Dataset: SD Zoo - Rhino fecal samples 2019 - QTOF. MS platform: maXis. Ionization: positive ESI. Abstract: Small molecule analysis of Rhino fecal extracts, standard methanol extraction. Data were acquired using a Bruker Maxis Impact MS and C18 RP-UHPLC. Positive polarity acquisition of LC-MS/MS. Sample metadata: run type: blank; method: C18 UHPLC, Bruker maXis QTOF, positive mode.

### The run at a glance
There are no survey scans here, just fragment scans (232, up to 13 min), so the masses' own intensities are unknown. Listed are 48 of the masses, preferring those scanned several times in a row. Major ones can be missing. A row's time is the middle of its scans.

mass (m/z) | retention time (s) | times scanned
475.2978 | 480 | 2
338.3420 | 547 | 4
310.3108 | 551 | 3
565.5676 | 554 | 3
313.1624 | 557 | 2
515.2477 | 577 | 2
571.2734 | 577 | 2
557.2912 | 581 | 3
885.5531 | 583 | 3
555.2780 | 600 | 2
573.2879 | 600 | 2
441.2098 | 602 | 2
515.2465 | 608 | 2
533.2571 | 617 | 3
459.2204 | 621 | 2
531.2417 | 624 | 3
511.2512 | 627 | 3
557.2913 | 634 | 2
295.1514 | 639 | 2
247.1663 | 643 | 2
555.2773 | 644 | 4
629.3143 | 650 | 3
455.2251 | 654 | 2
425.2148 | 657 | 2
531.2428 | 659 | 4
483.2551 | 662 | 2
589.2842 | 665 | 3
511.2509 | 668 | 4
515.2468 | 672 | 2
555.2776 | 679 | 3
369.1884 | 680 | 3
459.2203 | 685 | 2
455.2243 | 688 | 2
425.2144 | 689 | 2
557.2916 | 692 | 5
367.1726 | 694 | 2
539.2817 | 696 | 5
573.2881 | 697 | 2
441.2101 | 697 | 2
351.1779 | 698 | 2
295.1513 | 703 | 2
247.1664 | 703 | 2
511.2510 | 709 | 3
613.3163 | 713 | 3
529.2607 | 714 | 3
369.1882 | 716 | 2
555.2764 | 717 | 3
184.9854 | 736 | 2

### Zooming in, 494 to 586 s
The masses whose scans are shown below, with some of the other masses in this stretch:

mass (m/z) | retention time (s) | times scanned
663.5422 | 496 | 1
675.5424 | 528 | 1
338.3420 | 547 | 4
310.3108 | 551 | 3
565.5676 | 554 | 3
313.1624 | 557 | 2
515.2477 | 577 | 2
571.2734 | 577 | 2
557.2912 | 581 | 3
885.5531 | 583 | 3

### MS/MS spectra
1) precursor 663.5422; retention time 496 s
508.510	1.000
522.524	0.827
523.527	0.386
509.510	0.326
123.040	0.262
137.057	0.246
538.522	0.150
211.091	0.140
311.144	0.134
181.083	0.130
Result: A weak lead: PE-Cer 34:0;O2, C36H75N2O6P, [M+H]+.
Peaks:
  508.510 C33H66NO2+
  522.524 C34H68NO2+
  538.522 C34H68NO3+

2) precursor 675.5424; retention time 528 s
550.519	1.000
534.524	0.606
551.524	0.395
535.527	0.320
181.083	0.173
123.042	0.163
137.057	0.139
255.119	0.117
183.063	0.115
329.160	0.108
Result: Probably PE-Cer 35:1;O2, C37H75N2O6P, as [M+H]+.
Peaks:
  329.160 C15H26N2O4P+
  534.524 C35H68NO2+
  550.519 C35H68NO3+

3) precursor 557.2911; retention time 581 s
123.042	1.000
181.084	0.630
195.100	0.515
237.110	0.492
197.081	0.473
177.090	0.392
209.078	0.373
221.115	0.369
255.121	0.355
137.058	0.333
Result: Ranked ion formulas (unconfirmed): C26H46NaO11+ 0.11. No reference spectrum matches.

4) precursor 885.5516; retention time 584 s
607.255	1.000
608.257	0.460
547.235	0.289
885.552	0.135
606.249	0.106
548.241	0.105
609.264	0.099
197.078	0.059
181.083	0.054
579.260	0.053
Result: C55H73N4O6+; most likely C55H72N4O6 as [M+H]+. No structure assigned. Likely class: Tetrapyrroles and derivatives.
Peaks:
  547.235 C33H31N4O4+
  579.260 C34H35N4O5+
  607.255 C35H35N4O6+
  885.552 C55H73N4O6+ (precursor)

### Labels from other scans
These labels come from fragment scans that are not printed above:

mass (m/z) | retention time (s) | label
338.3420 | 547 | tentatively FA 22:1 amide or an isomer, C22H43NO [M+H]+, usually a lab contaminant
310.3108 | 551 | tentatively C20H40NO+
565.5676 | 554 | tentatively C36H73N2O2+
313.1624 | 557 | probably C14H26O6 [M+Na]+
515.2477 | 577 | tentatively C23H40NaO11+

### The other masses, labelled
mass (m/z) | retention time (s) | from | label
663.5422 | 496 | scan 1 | tentatively PE-Cer 34:0;O2, C36H75N2O6P [M+H]+
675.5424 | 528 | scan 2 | likely PE-Cer 35:1;O2, C37H75N2O6P [M+H]+
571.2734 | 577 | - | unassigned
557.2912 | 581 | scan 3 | unassigned
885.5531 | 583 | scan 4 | probably C55H72N4O6 [M+H]+